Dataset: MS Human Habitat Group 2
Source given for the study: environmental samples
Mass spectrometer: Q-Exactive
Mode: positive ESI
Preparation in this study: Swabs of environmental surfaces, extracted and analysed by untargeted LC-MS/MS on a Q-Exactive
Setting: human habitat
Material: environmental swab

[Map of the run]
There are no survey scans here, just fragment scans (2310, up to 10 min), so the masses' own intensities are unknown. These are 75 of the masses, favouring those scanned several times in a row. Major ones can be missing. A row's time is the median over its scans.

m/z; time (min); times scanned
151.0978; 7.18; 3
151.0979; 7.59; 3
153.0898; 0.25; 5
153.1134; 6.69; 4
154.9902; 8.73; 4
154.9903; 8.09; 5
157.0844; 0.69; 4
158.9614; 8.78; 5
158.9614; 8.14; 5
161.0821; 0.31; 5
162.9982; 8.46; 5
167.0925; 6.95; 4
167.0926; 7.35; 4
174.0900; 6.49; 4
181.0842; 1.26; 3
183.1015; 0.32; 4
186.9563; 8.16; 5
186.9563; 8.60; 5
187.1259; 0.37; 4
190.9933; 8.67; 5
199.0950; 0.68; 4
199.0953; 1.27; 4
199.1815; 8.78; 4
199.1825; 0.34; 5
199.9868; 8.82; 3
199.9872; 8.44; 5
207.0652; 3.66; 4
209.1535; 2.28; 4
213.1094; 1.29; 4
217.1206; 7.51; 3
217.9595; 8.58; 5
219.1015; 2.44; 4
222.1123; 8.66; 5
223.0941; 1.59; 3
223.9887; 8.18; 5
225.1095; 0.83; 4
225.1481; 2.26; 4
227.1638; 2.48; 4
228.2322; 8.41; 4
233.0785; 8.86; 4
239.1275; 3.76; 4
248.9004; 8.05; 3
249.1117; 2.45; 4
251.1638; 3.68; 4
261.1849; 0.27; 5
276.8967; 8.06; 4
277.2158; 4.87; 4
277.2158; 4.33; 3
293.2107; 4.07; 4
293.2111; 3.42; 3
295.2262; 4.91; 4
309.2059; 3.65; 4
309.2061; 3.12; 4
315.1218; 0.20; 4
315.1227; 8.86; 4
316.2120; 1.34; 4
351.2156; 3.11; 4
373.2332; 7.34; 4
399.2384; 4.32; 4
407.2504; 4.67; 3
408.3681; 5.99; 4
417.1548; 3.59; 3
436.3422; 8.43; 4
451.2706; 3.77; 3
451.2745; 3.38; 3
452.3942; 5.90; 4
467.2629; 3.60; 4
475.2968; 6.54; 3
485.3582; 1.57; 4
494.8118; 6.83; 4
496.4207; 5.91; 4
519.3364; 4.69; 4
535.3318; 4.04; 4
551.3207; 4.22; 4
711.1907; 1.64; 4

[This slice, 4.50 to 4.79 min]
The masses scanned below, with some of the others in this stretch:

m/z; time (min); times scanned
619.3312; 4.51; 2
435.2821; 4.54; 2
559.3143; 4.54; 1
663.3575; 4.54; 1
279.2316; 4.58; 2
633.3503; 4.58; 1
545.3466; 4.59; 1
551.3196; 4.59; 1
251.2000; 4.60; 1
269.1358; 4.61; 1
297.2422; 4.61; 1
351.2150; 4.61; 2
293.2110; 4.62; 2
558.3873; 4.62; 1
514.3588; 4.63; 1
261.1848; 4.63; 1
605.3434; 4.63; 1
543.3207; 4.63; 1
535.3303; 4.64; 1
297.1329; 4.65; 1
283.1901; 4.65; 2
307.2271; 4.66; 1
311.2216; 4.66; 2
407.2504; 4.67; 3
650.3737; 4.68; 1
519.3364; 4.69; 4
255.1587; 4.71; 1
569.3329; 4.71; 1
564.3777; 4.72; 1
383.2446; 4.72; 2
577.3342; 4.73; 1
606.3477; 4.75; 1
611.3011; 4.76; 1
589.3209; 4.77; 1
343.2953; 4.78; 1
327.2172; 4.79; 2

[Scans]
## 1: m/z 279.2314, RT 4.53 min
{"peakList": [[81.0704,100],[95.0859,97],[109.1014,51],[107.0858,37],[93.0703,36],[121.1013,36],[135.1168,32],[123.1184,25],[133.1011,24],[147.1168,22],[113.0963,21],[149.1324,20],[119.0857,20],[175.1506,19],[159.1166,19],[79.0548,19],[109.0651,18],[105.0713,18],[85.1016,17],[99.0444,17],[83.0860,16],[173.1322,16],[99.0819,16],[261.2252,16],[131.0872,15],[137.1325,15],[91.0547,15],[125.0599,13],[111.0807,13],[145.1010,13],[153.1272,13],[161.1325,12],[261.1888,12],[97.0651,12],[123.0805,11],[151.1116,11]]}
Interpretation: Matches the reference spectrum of FA 18:3: C18H30O2, ion [M+H]+. Double-bond position and branching are not determined. Compound class: fatty acid.
Fragment ions: 79.0548 C6H7+ | 81.0704 C6H9+ | 83.0860 C6H11+ | 91.0547 C7H7+ | 93.0703 C7H9+ | 95.0859 C7H11+ | 97.0651 C6H9O+ | 107.0858 C8H11+ | 109.0651 C7H9O+ | 109.1014 C8H13+ | 111.0807 C7H11O+ | 119.0857 C9H11+ | 121.1013 C9H13+ | 133.1011 C10H13+ | 135.1168 C10H15+ | 137.1325 C10H17+ | 145.1010 C11H13+ | 147.1168 C11H15+ | 149.1324 C11H17+ | 151.1116 C10H15O+ | 161.1325 C12H17+

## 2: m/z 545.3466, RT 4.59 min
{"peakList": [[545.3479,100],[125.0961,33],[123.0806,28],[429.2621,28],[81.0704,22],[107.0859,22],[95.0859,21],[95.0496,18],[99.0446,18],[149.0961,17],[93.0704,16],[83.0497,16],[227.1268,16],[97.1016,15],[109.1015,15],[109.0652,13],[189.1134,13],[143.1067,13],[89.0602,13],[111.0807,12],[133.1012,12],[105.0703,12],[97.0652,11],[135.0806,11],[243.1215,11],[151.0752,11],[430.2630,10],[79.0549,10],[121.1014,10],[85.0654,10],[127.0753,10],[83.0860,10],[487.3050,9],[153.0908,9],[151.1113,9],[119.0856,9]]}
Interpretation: Tentative composition C30H50NaO7+. A better scan would help confirm this. Estimated probability 0.72.
Fragment ions: 79.0549 C6H7+ | 81.0704 C6H9+ | 83.0497 C5H7O+ | 83.0860 C6H11+ | 85.0654 C5H9O+ | 93.0704 C7H9+ | 95.0496 C6H7O+ | 95.0859 C7H11+ | 97.0652 C6H9O+ | 97.1016 C7H13+ | 99.0446 C5H7O2+ | 105.0703 C8H9+ | 107.0859 C8H11+ | 109.0652 C7H9O+ | 109.1015 C8H13+ | 111.0807 C7H11O+ | 119.0856 C9H11+ | 121.1014 C9H13+ | 125.0961 C8H13O+ | 127.0753 C7H11O2+ | 133.1012 C10H13+ | 135.0806 C9H11O+ | 143.1067 C8H15O2+ | 149.0961 C10H13O+ | 151.0752 C9H11O2+ | 151.1113 C10H15O+ | 153.0908 C9H13O2+ | 429.2621 C24H38NaO5+ | 545.3479 C30H50NaO7+ precursor

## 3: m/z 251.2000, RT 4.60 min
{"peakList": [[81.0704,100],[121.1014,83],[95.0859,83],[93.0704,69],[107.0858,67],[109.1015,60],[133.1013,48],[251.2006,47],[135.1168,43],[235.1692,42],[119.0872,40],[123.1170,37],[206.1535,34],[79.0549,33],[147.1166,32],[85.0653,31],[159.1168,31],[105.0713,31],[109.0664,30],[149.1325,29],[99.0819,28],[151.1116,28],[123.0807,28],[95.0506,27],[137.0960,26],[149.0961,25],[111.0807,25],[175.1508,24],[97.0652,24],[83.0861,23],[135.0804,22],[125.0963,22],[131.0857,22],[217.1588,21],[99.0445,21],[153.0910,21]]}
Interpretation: The ion is C16H27O2+. Estimated probability 1.00.
Fragment ions: 79.0549 C6H7+ | 81.0704 C6H9+ | 83.0861 C6H11+ | 85.0653 C5H9O+ | 93.0704 C7H9+ | 95.0859 C7H11+ | 97.0652 C6H9O+ | 99.0445 C5H7O2+ | 107.0858 C8H11+ | 109.1015 C8H13+ | 111.0807 C7H11O+ | 121.1014 C9H13+ | 123.1170 C9H15+ | 125.0963 C8H13O+ | 131.0857 C10H11+ | 133.1013 C10H13+ | 135.0804 C9H11O+ | 135.1168 C10H15+ | 137.0960 C9H13O+ | 147.1166 C11H15+ | 149.0961 C10H13O+ | 149.1325 C11H17+ | 151.1116 C10H15O+ | 153.0910 C9H13O2+ (loss of C7H14) | 217.1588 C15H21O+ | 235.1692 C15H23O2+ (loss of CH4) | 251.2006 C16H27O2+ precursor

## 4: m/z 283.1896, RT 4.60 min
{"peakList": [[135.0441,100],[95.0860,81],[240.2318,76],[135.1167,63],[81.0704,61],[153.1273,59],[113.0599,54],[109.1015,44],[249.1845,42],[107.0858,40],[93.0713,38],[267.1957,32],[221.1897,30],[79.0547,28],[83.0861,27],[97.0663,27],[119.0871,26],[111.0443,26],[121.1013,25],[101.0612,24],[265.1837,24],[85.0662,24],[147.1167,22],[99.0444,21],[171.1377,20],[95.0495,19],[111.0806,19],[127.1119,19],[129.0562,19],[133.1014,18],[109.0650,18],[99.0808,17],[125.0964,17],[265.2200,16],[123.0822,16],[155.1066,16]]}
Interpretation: The ion is C16H27O4+. Estimated probability 0.98.
Fragment ions: 79.0547 C6H7+ | 81.0704 C6H9+ | 83.0861 C6H11+ | 95.0495 C6H7O+ | 95.0860 C7H11+ | 99.0444 C5H7O2+ | 99.0808 C6H11O+ | 107.0858 C8H11+ | 109.0650 C7H9O+ | 109.1015 C8H13+ | 111.0443 C6H7O2+ | 111.0806 C7H11O+ | 113.0599 C6H9O2+ | 121.1013 C9H13+ | 125.0964 C8H13O+ | 127.1119 C8H15O+ | 133.1014 C10H13+ | 135.0441 C8H7O2+ | 135.1167 C10H15+ | 147.1167 C11H15+ | 153.1273 C10H17O+ | 155.1066 C9H15O2+ | 171.1377 C10H19O2+ | 221.1897 C15H25O+ (loss of CH2O3)

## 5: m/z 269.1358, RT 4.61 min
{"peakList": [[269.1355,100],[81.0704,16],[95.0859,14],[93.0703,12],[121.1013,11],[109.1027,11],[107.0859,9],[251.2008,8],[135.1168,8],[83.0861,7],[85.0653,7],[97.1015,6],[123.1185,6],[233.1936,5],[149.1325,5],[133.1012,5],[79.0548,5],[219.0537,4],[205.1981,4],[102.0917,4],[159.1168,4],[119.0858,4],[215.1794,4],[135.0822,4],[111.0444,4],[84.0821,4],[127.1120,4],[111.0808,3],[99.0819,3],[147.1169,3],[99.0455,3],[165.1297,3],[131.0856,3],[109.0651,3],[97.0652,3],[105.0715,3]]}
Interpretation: Fragments with one fitting formula: 159.1168 C12H15+, 133.1012 C10H13+, 131.0856 C10H11+, 127.1120 C8H15O+, 119.0858 C9H11+, 111.0808 C7H11O+, 107.0859 C8H11+, 102.0917 C5H12NO+, 97.1015 C7H13+, 97.0652 C6H9O+, 95.0859 C7H11+, 93.0703 C7H9+, 85.0653 C5H9O+, 83.0861 C6H11+, 81.0704 C6H9+, 79.0548 C6H7+.

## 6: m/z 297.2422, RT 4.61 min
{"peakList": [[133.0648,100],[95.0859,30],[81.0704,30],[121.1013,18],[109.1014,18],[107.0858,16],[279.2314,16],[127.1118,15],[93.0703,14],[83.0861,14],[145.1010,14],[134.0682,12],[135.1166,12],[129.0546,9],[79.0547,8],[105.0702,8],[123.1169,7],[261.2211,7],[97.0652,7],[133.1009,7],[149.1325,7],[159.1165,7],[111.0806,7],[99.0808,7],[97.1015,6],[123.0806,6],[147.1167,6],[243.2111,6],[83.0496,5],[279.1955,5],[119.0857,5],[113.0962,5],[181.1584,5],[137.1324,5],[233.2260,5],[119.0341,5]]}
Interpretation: The ion is C18H33O3+. Estimated probability 1.00.
Fragment ions: 79.0547 C6H7+ | 81.0704 C6H9+ | 83.0496 C5H7O+ | 83.0861 C6H11+ | 93.0703 C7H9+ | 95.0859 C7H11+ | 97.0652 C6H9O+ | 97.1015 C7H13+ | 99.0808 C6H11O+ | 105.0702 C8H9+ | 107.0858 C8H11+ | 109.1014 C8H13+ | 111.0806 C7H11O+ | 113.0962 C7H13O+ | 119.0857 C9H11+ | 121.1013 C9H13+ | 123.1169 C9H15+ | 127.1118 C8H15O+ | 129.0546 C6H9O3+ | 133.0648 C9H9O+ | 133.1009 C10H13+ | 135.1166 C10H15+ | 137.1324 C10H17+ | 145.1010 C11H13+ | 147.1167 C11H15+ | 149.1325 C11H17+ | 159.1165 C12H15+ | 181.1584 C12H21O+ | 233.2260 C17H29+ (loss of CH2O2 + H2O) | 243.2111 C18H27+ (loss of 3 H2O) | 261.2211 C18H29O+ (loss of 2 H2O) | 279.2314 C18H31O2+ (loss of H2O)

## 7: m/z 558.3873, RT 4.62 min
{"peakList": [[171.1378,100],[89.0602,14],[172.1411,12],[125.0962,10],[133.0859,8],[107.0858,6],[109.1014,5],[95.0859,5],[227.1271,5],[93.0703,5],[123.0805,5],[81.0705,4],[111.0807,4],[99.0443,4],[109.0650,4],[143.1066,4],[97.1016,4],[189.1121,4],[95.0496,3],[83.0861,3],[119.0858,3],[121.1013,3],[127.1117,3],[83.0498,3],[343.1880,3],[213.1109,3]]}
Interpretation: Tentatively CCCCCCCC(=O)OCCOCCOCCOCCOCCOCCOCCOCCOCCO (C26H52O11, [M+NH4]+). A better scan would help confirm this. Estimated probability 0.50.
Structure candidates for C26H52O11 [M+NH4]+, most likely first: 50% CCCCCCCC(=O)OCCOCCOCCOCCOCCOCCOCCOCCOCCO | 3% CCCCC(CC)C(=O)OCCOCCOCCOCCOCCOCCOCCOCCOCCO | 47% other
Fragment ions: 81.0705 C6H9+ | 89.0602 C4H9O2+ | 93.0703 C7H9+ | 95.0859 C7H11+ | 99.0443 C5H7O2+ | 107.0858 C8H11+ | 109.1014 C8H13+ | 111.0807 C7H11O+ | 125.0962 C8H13O+ | 133.0859 C6H13O3+ | 171.1378 C10H19O2+ | 227.1271 C12H19O4+

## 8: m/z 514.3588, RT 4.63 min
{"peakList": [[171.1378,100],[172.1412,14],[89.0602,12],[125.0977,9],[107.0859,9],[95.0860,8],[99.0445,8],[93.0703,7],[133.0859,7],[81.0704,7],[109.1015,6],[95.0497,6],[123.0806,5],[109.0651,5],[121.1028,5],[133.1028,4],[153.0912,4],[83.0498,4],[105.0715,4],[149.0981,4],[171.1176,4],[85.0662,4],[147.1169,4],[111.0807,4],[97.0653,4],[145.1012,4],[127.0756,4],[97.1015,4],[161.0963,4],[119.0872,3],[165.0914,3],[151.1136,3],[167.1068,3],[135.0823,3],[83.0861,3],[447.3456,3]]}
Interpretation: Fragments with one fitting formula: 133.0859 C6H13O3+, 109.1015 C8H13+, 107.0859 C8H11+, 99.0445 C5H7O2+, 95.0860 C7H11+, 95.0497 C6H7O+, 93.0703 C7H9+, 89.0602 C4H9O2+, 81.0704 C6H9+.

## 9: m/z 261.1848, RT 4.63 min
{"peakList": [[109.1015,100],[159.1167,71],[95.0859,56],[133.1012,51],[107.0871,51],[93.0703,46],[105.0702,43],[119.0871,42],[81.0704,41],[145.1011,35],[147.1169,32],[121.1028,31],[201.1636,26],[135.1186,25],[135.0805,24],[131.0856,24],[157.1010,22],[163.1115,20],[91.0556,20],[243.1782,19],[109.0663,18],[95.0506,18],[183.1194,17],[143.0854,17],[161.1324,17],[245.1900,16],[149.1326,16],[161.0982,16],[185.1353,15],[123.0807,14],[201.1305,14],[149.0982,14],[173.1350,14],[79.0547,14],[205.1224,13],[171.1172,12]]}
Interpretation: Losses from the precursor: C4H8 to 205.1224, C2H4O2 to 201.1636. Ranked ion formulas (unconfirmed): C17H25O2+ 0.85. Assuming C17H25O2+: fragments: 205.1224 C13H17O2+, 201.1636 C15H21+, 171.1172 C13H15+, 163.1115 C11H15O+, 161.1324 C12H17+, 159.1167 C12H15+, 157.1010 C12H13+, 149.1326 C11H17+, 147.1169 C11H15+, 145.1011 C11H13+, 143.0854 C11H11+, 135.0805 C9H11O+, 133.1012 C10H13+, 131.0856 C10H11+, 109.1015 C8H13+, 105.0702 C8H9+, 95.0859 C7H11+, 93.0703 C7H9+, 81.0704 C6H9+, 79.0547 C6H7+.

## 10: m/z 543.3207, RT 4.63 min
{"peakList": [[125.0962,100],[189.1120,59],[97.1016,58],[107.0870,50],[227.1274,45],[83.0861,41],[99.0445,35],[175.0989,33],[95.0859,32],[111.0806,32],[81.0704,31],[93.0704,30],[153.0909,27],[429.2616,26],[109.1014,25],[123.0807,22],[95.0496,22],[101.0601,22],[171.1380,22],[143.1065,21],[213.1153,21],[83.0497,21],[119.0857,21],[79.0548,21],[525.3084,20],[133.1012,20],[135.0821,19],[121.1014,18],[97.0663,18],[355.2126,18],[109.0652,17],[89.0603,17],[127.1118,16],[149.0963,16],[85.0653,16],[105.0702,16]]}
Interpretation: Fragments with one fitting formula: 171.1380 C10H19O2+, 149.0963 C10H13O+, 143.1065 C8H15O2+, 133.1012 C10H13+, 127.1118 C8H15O+, 125.0962 C8H13O+, 121.1014 C9H13+, 119.0857 C9H11+, 111.0806 C7H11O+, 109.1014 C8H13+, 109.0652 C7H9O+, 105.0702 C8H9+, 101.0601 C5H9O2+, 99.0445 C5H7O2+, 97.1016 C7H13+, 95.0859 C7H11+, 95.0496 C6H7O+, 93.0704 C7H9+, 89.0603 C4H9O2+, 85.0653 C5H9O+, 83.0861 C6H11+, 83.0497 C5H7O+, 81.0704 C6H9+, 79.0548 C6H7+. Possible markers: 89.0603 (polyethylene glycol unit). Ranked ion formulas (unconfirmed): C27H48N2O7P+ 0.15.

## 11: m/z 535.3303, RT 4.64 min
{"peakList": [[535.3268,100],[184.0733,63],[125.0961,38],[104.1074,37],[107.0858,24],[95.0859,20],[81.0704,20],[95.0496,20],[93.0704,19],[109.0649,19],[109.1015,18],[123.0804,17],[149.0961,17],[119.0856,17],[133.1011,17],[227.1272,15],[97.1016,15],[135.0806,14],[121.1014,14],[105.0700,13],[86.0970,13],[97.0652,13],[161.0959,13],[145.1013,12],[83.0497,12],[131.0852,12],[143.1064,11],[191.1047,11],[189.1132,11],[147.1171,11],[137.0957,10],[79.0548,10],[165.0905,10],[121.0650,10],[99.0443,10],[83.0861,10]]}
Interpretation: Fragments with one fitting formula: 149.0961 C10H13O+, 147.1171 C11H15+, 145.1013 C11H13+, 135.0806 C9H11O+, 133.1011 C10H13+, 131.0852 C10H11+, 125.0961 C8H13O+, 121.1014 C9H13+, 121.0650 C8H9O+, 119.0856 C9H11+, 109.1015 C8H13+, 109.0649 C7H9O+, 107.0858 C8H11+, 105.0700 C8H9+, 104.1074 C5H14NO+, 99.0443 C5H7O2+, 97.1016 C7H13+, 97.0652 C6H9O+, 95.0859 C7H11+, 95.0496 C6H7O+, 93.0704 C7H9+, 86.0970 C5H12N+, 83.0861 C6H11+, 83.0497 C5H7O+, 81.0704 C6H9+, 79.0548 C6H7+. Possible markers: 104.1074 (choline).

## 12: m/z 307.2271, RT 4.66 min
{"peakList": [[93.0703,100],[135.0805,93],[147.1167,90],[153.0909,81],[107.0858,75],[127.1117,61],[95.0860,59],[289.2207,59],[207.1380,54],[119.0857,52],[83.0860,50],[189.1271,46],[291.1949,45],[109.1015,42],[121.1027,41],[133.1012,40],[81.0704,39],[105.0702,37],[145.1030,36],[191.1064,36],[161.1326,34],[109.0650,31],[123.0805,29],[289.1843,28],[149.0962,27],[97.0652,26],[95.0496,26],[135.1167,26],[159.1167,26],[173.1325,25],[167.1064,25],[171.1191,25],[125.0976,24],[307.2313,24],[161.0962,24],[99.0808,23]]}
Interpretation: C19H31O3+; most likely C19H30O3 as [M+H]+. No structure assigned. Estimated probability 0.79.
Fragment ions: 81.0704 C6H9+ | 83.0860 C6H11+ | 93.0703 C7H9+ | 95.0496 C6H7O+ | 95.0860 C7H11+ | 97.0652 C6H9O+ | 99.0808 C6H11O+ | 105.0702 C8H9+ | 107.0858 C8H11+ | 109.0650 C7H9O+ | 109.1015 C8H13+ | 119.0857 C9H11+ | 127.1117 C8H15O+ | 133.1012 C10H13+ | 135.0805 C9H11O+ | 135.1167 C10H15+ | 147.1167 C11H15+ | 149.0962 C10H13O+ | 153.0909 C9H13O2+ | 159.1167 C12H15+ | 161.0962 C11H13O+ | 161.1326 C12H17+ | 167.1064 C10H15O2+ | 173.1325 C13H17+ | 189.1271 C13H17O+ | 191.1064 C12H15O2+ | 207.1380 C13H19O2+ | 291.1949 C18H27O3+ (loss of CH4)

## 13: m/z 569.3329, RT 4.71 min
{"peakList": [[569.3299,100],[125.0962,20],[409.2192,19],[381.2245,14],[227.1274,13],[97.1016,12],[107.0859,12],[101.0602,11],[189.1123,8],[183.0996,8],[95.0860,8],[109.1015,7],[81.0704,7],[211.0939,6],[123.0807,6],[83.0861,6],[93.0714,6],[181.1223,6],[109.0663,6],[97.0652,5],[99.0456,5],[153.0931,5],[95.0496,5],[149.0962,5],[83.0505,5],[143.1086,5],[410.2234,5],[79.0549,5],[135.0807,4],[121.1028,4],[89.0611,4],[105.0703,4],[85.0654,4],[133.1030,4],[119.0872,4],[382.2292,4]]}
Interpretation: Fragments with one fitting formula: 149.0962 C10H13O+, 135.0807 C9H11O+, 125.0962 C8H13O+, 109.1015 C8H13+, 107.0859 C8H11+, 105.0703 C8H9+, 101.0602 C5H9O2+, 97.1016 C7H13+, 97.0652 C6H9O+, 95.0860 C7H11+, 95.0496 C6H7O+, 85.0654 C5H9O+, 83.0861 C6H11+, 81.0704 C6H9+, 79.0549 C6H7+.

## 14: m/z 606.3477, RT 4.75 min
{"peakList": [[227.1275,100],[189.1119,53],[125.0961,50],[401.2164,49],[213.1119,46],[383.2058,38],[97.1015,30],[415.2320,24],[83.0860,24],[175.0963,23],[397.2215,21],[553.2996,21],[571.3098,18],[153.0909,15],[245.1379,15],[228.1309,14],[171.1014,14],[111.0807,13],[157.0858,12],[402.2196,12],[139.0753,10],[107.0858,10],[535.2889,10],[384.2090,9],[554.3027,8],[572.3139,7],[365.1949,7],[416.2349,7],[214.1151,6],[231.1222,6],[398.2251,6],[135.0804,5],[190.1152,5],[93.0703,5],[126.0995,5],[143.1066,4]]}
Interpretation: Tentative composition C29H52NO12+.
Fragment ions: 83.0860 C6H11+ | 93.0703 C7H9+ | 97.1015 C7H13+ | 107.0858 C8H11+ | 111.0807 C7H11O+ | 125.0961 C8H13O+ | 135.0804 C9H11O+ | 139.0753 C8H11O2+ | 143.1066 C8H15O2+ | 153.0909 C9H13O2+ | 157.0858 C8H13O3+ | 171.1014 C9H15O3+ | 175.0963 C8H15O4+ | 189.1119 C9H17O4+ | 213.1119 C11H17O4+ | 227.1275 C12H19O4+ | 231.1222 C11H19O5+ | 245.1379 C12H21O5+ | 383.2058 C20H31O7+ | 397.2215 C21H33O7+ | 401.2164 C20H33O8+ | 415.2320 C21H35O8+ | 535.2889 C29H43O9+ | 553.2996 C29H45O10+ (loss of 2 H2O + NH3) | 571.3098 C29H47O11+ (loss of H2O + NH3)

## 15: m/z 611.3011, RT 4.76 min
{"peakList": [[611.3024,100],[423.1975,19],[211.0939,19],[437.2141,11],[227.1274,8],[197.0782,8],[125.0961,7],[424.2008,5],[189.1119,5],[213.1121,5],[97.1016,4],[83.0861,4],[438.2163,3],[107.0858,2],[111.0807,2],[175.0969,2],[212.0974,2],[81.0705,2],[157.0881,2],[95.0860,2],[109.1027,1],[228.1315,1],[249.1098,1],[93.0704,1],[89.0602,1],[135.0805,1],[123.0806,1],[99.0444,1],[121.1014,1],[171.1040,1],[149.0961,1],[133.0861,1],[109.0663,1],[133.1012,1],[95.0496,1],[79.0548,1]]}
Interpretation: Tentative composition C29H48NaO12+.
Fragment ions: 79.0548 C6H7+ | 81.0705 C6H9+ | 83.0861 C6H11+ | 89.0602 C4H9O2+ | 93.0704 C7H9+ | 95.0496 C6H7O+ | 95.0860 C7H11+ | 97.1016 C7H13+ | 99.0444 C5H7O2+ | 107.0858 C8H11+ | 111.0807 C7H11O+ | 121.1014 C9H13+ | 125.0961 C8H13O+ | 133.0861 C6H13O3+ | 133.1012 C10H13+ | 135.0805 C9H11O+ | 149.0961 C10H13O+ | 175.0969 C8H15O4+ | 189.1119 C9H17O4+ | 197.0782 C8H14NaO4+ | 211.0939 C9H16NaO4+ | 213.1121 C11H17O4+ | 227.1274 C12H19O4+ | 249.1098 C12H18NaO4+ | 423.1975 C20H32NaO8+ | 437.2141 C21H34NaO8+ | 611.3024 C29H48NaO12+ precursor

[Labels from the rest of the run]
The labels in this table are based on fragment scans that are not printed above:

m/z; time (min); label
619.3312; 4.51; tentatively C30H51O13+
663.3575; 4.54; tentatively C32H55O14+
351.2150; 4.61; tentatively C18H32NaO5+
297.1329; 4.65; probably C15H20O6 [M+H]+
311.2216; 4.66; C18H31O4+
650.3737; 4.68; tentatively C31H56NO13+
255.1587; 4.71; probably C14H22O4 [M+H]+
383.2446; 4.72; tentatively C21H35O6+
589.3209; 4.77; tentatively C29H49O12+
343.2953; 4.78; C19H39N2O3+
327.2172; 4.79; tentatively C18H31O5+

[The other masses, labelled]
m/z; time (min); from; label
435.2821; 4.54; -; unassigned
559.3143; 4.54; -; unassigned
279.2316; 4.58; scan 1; putatively FA 18:3, C18H30O2 [M+H]+
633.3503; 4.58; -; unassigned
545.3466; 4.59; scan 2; tentatively C30H50NaO7+
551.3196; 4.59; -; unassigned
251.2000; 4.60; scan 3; C16H27O2+
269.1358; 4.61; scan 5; unassigned
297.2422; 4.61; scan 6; C18H33O3+
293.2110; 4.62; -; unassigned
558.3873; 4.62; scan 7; tentatively CCCCCCCC(=O)OCCOCCOCCOCCOCCOCCOCCOCCOCCO, C26H52O11 [M+NH4]+, usually a lab contaminant
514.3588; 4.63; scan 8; unassigned
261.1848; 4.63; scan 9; unassigned
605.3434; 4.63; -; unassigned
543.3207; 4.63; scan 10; unassigned
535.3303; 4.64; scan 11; unassigned
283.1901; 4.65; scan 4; C16H27O4+
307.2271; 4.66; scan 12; probably C19H30O3 [M+H]+
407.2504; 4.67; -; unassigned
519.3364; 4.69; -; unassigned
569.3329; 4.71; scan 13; unassigned
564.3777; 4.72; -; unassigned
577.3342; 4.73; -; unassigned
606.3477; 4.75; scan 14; tentatively C29H52NO12+
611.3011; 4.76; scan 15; tentatively C29H48NaO12+